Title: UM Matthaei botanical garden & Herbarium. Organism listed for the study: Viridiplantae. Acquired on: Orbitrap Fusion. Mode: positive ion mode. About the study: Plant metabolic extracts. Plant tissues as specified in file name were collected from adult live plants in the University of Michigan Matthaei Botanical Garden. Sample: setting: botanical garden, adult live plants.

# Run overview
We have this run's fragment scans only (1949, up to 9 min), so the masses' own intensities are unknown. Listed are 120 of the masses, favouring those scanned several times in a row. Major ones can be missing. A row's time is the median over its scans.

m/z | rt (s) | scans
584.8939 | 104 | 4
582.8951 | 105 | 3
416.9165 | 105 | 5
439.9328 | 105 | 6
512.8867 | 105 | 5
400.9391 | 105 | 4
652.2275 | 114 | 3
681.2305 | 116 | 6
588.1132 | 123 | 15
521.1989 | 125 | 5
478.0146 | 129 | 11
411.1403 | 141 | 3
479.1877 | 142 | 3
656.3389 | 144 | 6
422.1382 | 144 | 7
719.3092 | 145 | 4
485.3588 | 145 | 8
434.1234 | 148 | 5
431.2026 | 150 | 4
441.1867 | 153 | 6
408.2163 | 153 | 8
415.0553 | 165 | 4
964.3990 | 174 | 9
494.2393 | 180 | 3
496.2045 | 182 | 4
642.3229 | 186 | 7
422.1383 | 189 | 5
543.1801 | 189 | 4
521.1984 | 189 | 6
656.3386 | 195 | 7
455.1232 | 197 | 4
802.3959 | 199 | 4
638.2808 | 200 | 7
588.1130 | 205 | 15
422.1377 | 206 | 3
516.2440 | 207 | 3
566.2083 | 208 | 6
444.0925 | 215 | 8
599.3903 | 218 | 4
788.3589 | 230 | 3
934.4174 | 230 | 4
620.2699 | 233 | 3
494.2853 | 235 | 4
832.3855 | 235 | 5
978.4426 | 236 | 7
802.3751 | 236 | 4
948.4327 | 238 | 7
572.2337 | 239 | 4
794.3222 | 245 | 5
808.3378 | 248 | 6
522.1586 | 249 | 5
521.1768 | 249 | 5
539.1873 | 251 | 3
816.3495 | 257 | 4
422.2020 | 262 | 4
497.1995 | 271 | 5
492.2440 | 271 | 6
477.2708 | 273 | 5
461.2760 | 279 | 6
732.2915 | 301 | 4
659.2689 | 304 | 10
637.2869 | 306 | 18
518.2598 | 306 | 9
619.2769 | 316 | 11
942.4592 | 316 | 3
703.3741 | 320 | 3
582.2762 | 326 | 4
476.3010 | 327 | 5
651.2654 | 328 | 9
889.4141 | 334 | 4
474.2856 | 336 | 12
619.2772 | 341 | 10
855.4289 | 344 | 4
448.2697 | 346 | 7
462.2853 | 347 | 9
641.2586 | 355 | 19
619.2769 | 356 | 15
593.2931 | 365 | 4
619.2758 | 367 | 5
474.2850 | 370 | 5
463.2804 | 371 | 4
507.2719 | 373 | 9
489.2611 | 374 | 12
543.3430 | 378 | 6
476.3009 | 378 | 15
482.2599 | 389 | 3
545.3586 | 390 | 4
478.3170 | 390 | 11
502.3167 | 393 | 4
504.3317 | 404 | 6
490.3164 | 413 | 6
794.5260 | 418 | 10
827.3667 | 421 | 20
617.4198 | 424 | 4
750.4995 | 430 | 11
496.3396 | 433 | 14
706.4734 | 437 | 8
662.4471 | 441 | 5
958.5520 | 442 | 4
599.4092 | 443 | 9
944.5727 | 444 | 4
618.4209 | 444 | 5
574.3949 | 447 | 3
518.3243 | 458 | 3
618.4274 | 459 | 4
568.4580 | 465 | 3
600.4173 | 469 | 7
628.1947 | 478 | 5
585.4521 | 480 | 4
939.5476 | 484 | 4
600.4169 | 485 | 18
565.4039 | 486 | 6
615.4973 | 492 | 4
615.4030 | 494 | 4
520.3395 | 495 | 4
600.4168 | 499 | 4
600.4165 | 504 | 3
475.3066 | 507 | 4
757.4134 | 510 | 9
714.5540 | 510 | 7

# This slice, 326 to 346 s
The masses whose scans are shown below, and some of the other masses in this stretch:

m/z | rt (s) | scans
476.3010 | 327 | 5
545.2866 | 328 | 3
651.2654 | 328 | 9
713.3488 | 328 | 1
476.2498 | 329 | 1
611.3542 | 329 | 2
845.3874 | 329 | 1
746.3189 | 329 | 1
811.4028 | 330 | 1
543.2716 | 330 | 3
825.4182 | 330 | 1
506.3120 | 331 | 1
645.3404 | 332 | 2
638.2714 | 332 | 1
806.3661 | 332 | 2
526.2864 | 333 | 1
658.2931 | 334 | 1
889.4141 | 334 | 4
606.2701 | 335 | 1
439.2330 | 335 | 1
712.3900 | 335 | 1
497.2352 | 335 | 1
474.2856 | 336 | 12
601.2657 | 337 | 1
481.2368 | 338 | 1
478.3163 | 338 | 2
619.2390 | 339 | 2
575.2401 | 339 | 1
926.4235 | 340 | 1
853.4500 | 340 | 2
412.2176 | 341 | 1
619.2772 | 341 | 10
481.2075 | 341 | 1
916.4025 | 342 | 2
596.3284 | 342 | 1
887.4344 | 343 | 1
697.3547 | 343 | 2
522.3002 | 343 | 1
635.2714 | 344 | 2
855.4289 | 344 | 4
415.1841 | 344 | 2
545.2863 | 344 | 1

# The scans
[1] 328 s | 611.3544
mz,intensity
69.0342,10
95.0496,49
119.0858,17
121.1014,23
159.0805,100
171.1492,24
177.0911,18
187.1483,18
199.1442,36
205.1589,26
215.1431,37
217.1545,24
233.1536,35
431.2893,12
Formula candidates: C31H51N2O10+, score 0.28. By mass alone: 171.1492 C9H19N2O+, 121.1014 C9H13+, 119.0858 C9H11+, 95.0496 C6H7O+.

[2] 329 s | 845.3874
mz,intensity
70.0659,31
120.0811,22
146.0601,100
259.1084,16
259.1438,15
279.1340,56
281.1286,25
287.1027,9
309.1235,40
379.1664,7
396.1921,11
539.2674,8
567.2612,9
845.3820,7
Ion C47H53N6O9+, likely [M+H]+ of C47H52N6O9; structure open. This scan alone may not settle the call.
Assigned peaks: 70.0659 = C4H8N+; 120.0811 = C8H10N+; 146.0601 = C9H8NO+; 259.1084 = C14H15N2O3+; 259.1438 = C15H19N2O2+; 279.1340 = C14H19N2O4+; 281.1286 = C17H17N2O2+; 287.1027 = C15H15N2O4+; 309.1235 = C18H17N2O3+; 396.1921 = C22H26N3O4+; 845.3820 = C47H53N6O9+ (precursor)

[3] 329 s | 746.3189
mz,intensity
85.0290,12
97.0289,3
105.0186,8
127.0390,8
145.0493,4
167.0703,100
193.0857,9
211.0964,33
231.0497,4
Formula candidates: C29H52N3O19+, score 0.21. By mass alone: 127.0390 C6H7O3+, 105.0186 C3H5O4+, 85.0290 C4H5O2+.

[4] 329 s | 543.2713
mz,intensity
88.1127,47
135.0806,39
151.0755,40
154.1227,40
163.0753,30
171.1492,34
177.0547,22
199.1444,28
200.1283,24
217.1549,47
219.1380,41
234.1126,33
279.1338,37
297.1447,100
By mass alone: 171.1492 C9H19N2O+, 154.1227 C9H16NO+, 151.0755 C9H11O2+, 135.0806 C9H11O+, 88.1127 C5H14N+.

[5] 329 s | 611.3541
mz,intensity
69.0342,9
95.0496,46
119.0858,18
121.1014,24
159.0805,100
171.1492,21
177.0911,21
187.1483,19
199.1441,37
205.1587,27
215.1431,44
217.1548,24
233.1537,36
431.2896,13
Formula candidates: C31H51N2O10+, score 0.50. By mass alone: 171.1492 C9H19N2O+, 121.1014 C9H13+, 119.0858 C9H11+, 95.0496 C6H7O+.

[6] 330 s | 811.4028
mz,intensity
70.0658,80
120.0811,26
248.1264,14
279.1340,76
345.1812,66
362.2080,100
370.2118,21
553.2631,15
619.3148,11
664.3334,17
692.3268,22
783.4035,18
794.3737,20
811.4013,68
Ion C44H55N6O9+, likely [M+H]+ of C44H54N6O9; structure open. This scan alone may not settle the call.
Assigned peaks: 70.0658 = C4H8N+; 120.0811 = C8H10N+; 279.1340 = C14H19N2O4+; 345.1812 = C19H25N2O4+; 362.2080 = C19H28N3O4+; 370.2118 = C19H26N6O2+•; 553.2631 = C24H37N6O9+; 664.3334 = C35H46N5O8+ loss of C9H9NO; 811.4013 = C44H55N6O9+ (precursor)

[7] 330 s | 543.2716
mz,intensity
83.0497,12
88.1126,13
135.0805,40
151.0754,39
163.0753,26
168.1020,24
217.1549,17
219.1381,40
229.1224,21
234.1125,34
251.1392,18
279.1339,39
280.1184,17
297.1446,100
Formula candidates: C29H39N2O8+, score 0.14. By mass alone: 135.0805 C9H11O+, 88.1126 C5H14N+, 83.0497 C5H7O+.

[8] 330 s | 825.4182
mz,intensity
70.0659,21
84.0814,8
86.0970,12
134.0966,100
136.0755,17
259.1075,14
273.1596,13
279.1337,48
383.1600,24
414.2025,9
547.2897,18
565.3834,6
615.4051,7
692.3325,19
Best ion formula, uncertain: C45H57N6O9+.
Assigned peaks: 70.0659 = C4H8N+; 84.0814 = C5H10N+; 86.0970 = C5H12N+; 134.0966 = C9H12N+; 136.0755 = C8H10NO+; 259.1075 = C14H15N2O3+; 273.1596 = C16H21N2O2+; 279.1337 = C14H19N2O4+; 383.1600 = C21H23N2O5+; 414.2025 = C22H28N3O5+

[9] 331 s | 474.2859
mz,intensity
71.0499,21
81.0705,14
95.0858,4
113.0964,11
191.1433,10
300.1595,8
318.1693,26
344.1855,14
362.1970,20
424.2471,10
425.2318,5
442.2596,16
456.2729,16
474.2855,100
The ion is C27H40NO6+.
Assigned peaks: 71.0499 = C4H7O+; 81.0705 = C6H9+; 95.0858 = C7H11+; 113.0964 = C7H13O+; 191.1433 = C13H19O+; 300.1595 = C18H22NO3+ loss of C9H18O3; 344.1855 = C20H26NO4+ loss of C7H14O2; 362.1970 = C20H28NO5+ loss of C7H12O; 425.2318 = C26H33O5+; 442.2596 = C26H36NO5+ loss of CH4O; 474.2855 = C27H40NO6+ (precursor)

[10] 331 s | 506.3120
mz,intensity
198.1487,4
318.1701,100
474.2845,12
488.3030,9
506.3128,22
Best ion formula, uncertain: C28H44NO7+.
Assigned peaks: 198.1487 = C11H20NO2+; 318.1701 = C18H24NO4+ loss of C10H20O3; 474.2845 = C27H40NO6+ loss of CH4O; 506.3128 = C28H44NO7+ (precursor)

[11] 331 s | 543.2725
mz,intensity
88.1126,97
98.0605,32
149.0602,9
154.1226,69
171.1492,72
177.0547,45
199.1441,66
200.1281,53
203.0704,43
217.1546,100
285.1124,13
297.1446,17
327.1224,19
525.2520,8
By mass alone: 171.1492 C9H19N2O+, 154.1226 C9H16NO+, 98.0605 C5H8NO+, 88.1126 C5H14N+.

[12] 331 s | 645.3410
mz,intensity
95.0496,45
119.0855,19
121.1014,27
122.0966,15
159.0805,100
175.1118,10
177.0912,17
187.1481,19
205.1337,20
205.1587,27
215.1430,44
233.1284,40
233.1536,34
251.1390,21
By mass alone: 122.0966 C8H12N+, 121.1014 C9H13+, 119.0855 C9H11+, 95.0496 C6H7O+.

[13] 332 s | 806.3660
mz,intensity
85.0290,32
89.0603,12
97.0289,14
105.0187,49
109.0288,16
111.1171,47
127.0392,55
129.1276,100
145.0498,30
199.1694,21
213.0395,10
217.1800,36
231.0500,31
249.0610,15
By mass alone: 145.0498 C6H9O4+, 129.1276 C8H17O+, 127.0392 C6H7O3+, 111.1171 C8H15+, 109.0288 C6H5O2+, 105.0187 C3H5O4+, 97.0289 C5H5O2+, 89.0603 C4H9O2+.

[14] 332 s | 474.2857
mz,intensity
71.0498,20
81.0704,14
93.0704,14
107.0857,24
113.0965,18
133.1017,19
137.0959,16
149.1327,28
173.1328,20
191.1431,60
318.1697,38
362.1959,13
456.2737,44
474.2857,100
Best ion formula, uncertain: C27H40NO6+.
Assigned peaks: 71.0498 = C4H7O+; 81.0704 = C6H9+; 93.0704 = C7H9+; 107.0857 = C8H11+; 113.0965 = C7H13O+; 133.1017 = C10H13+; 137.0959 = C9H13O+; 149.1327 = C11H17+; 173.1328 = C13H17+; 191.1431 = C13H19O+; 318.1697 = C18H24NO4+ loss of C9H16O2; 362.1959 = C20H28NO5+ loss of C7H12O; 474.2857 = C27H40NO6+ (precursor)

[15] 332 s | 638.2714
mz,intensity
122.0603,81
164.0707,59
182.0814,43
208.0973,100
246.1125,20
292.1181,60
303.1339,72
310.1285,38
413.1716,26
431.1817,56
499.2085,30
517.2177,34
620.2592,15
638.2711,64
Formula candidates: C29H46NNaO11P+, score 0.33; C33H40N3O10+, score 0.29. By mass alone: 122.0603 C7H8NO+.

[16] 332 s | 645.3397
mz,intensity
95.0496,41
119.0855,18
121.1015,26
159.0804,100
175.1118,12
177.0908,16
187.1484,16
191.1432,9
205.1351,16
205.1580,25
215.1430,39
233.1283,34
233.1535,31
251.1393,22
By mass alone: 159.0804 C11H11O+, 121.1015 C9H13+, 119.0855 C9H11+, 95.0496 C6H7O+.

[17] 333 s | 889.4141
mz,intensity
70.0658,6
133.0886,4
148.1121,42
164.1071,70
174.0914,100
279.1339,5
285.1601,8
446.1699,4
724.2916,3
By mass alone: 164.1071 C10H14NO+, 148.1121 C10H14N+.

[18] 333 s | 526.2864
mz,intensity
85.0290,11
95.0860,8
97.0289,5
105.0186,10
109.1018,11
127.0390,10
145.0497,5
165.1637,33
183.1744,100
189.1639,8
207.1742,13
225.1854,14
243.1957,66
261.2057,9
Formula candidates: C23H44NO12+, score 0.80. If right, neutral C23H40O12, [M+NH4]+. Assuming C23H44NO12+: assigned product ions: 261.2057 C14H29O4+, 243.1957 C14H27O3+, 225.1854 C14H25O2+, 207.1742 C14H23O+, 189.1639 C14H21+, 183.1744 C12H23O+, 165.1637 C12H21+, 145.0497 C6H9O4+, 127.0390 C6H7O3+, 109.1018 C8H13+, 105.0186 C3H5O4+, 97.0289 C5H5O2+, 95.0860 C7H11+, 85.0290 C4H5O2+.

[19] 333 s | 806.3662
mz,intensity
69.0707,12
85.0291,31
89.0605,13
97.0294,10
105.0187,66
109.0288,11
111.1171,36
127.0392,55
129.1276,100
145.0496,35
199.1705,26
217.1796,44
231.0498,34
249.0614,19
By mass alone: 145.0496 C6H9O4+, 129.1276 C8H17O+, 127.0392 C6H7O3+, 111.1171 C8H15+, 109.0288 C6H5O2+, 105.0187 C3H5O4+.

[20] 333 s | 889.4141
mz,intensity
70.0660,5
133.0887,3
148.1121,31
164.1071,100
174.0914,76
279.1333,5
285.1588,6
By mass alone: 164.1071 C10H14NO+, 148.1121 C10H14N+.

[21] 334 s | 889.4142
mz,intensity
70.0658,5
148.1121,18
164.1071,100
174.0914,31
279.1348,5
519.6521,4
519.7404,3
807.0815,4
By mass alone: 164.1071 C10H14NO+, 148.1121 C10H14N+.

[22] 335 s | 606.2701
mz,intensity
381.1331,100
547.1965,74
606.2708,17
Formula candidates: C34H40NO9+, score 0.64. Assuming C34H40NO9+: fragments: 547.1965 C31H31O9+, 381.1331 C22H21O6+. Losses from the precursor: C3H9N to 547.1965.

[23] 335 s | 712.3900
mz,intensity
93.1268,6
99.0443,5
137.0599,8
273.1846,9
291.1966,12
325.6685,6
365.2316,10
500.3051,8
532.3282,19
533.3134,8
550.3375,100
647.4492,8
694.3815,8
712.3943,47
Best ion formula, uncertain: C36H58NO13+. This scan alone may not settle the call.
Assigned peaks: 99.0443 = C5H7O2+; 137.0599 = C8H9O2+; 273.1846 = C18H25O2+; 291.1966 = C18H27O3+; 532.3282 = C30H46NO7+ loss of C6H12O6; 533.3134 = C30H45O8+ loss of C6H13NO5; 550.3375 = C30H48NO8+ loss of C6H10O5; 694.3815 = C36H56NO12+ loss of H2O; 712.3943 = C36H58NO13+ (precursor)

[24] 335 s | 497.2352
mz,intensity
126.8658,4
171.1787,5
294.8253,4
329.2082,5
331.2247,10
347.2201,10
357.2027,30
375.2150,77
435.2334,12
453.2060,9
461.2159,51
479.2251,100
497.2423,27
Losses from the precursor: H2O to 479.2251, 2 H2O to 461.2159.

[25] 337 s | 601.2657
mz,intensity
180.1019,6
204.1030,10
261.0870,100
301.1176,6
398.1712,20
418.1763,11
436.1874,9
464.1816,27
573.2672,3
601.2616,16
Best ion formula, uncertain: C33H37N4O7+. This ion alone may not settle the call.
Assigned peaks: 180.1019 = C10H14NO2+; 204.1030 = C12H14NO2+; 261.0870 = C13H13N2O4+; 398.1712 = C21H24N3O5+; 418.1763 = C24H24N3O4+ loss of C9H13NO3; 436.1874 = C24H26N3O5+ loss of C9H11NO2; 464.1816 = C25H26N3O6+ loss of C8H11NO; 601.2616 = C33H37N4O7+ (precursor)

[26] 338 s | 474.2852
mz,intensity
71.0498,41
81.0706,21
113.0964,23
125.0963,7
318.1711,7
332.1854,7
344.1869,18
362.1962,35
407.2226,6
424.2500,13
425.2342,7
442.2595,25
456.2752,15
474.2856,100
The ion is C27H40NO6+.
Assigned peaks: 71.0498 = C4H7O+; 81.0706 = C6H9+; 113.0964 = C7H13O+; 125.0963 = C8H13O+; 318.1711 = C18H24NO4+ loss of C9H16O2; 332.1854 = C19H26NO4+ loss of C8H14O2; 344.1869 = C20H26NO4+ loss of C7H14O2; 362.1962 = C20H28NO5+ loss of C7H12O; 407.2226 = C26H31O4+; 424.2500 = C26H34NO4+; 425.2342 = C26H33O5+; 442.2595 = C26H36NO5+ loss of CH4O; 456.2752 = C27H38NO5+ loss of H2O; 474.2856 = C27H40NO6+ (precursor)

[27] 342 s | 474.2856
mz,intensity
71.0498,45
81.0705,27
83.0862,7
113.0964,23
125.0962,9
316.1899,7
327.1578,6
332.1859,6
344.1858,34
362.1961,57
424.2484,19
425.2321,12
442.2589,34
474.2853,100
The ion is C27H40NO6+.
Assigned peaks: 71.0498 = C4H7O+; 81.0705 = C6H9+; 83.0862 = C6H11+; 113.0964 = C7H13O+; 125.0962 = C8H13O+; 332.1859 = C19H26NO4+ loss of C8H14O2; 344.1858 = C20H26NO4+ loss of C7H14O2; 362.1961 = C20H28NO5+ loss of C7H12O; 424.2484 = C26H34NO4+; 425.2321 = C26H33O5+; 442.2589 = C26H36NO5+ loss of CH4O; 474.2853 = C27H40NO6+ (precursor)

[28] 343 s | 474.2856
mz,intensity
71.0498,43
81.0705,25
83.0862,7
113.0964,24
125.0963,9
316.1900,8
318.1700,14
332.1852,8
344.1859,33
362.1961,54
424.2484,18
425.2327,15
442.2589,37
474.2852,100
The ion is C27H40NO6+.
Assigned peaks: 71.0498 = C4H7O+; 81.0705 = C6H9+; 83.0862 = C6H11+; 113.0964 = C7H13O+; 125.0963 = C8H13O+; 318.1700 = C18H24NO4+ loss of C9H16O2; 344.1859 = C20H26NO4+ loss of C7H14O2; 362.1961 = C20H28NO5+ loss of C7H12O; 424.2484 = C26H34NO4+; 425.2327 = C26H33O5+; 442.2589 = C26H36NO5+ loss of CH4O; 474.2852 = C27H40NO6+ (precursor)

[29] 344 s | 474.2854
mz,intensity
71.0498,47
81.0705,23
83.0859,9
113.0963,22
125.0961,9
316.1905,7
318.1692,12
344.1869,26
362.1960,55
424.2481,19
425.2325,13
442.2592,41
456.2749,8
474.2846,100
The ion is C27H40NO6+.
Assigned peaks: 71.0498 = C4H7O+; 81.0705 = C6H9+; 83.0859 = C6H11+; 113.0963 = C7H13O+; 125.0961 = C8H13O+; 316.1905 = C19H26NO3+ loss of C8H14O3; 344.1869 = C20H26NO4+ loss of C7H14O2; 362.1960 = C20H28NO5+ loss of C7H12O; 424.2481 = C26H34NO4+; 425.2325 = C26H33O5+; 442.2592 = C26H36NO5+ loss of CH4O; 456.2749 = C27H38NO5+ loss of H2O; 474.2846 = C27H40NO6+ (precursor)

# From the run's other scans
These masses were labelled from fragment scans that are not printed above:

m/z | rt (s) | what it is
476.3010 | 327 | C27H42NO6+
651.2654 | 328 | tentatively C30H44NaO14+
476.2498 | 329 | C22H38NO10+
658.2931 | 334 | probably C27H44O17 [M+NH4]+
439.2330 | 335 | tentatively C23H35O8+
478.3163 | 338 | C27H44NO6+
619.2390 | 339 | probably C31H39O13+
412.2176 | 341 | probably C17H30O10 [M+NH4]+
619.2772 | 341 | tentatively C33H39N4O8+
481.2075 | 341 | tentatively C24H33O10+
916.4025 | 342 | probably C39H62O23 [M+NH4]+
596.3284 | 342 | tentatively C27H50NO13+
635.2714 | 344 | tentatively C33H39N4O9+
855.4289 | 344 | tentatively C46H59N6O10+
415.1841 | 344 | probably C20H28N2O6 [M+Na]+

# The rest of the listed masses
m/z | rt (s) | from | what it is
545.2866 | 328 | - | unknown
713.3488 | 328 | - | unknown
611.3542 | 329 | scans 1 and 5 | unknown
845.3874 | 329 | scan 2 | probably C47H52N6O9 [M+H]+
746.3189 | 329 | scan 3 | unknown
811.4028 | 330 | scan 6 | probably C44H54N6O9 [M+H]+
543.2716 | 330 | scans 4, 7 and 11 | unknown
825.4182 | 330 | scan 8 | tentatively C45H57N6O9+
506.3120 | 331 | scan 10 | tentatively C28H44NO7+
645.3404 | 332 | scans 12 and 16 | unknown
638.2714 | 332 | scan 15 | unknown
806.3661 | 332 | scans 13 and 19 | unknown
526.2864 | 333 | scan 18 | unknown
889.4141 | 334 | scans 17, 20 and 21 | unknown
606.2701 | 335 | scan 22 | unknown
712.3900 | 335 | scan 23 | tentatively C36H58NO13+
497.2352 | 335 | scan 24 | unknown
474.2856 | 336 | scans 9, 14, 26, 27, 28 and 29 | C27H40NO6+
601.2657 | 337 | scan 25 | tentatively C33H37N4O7+
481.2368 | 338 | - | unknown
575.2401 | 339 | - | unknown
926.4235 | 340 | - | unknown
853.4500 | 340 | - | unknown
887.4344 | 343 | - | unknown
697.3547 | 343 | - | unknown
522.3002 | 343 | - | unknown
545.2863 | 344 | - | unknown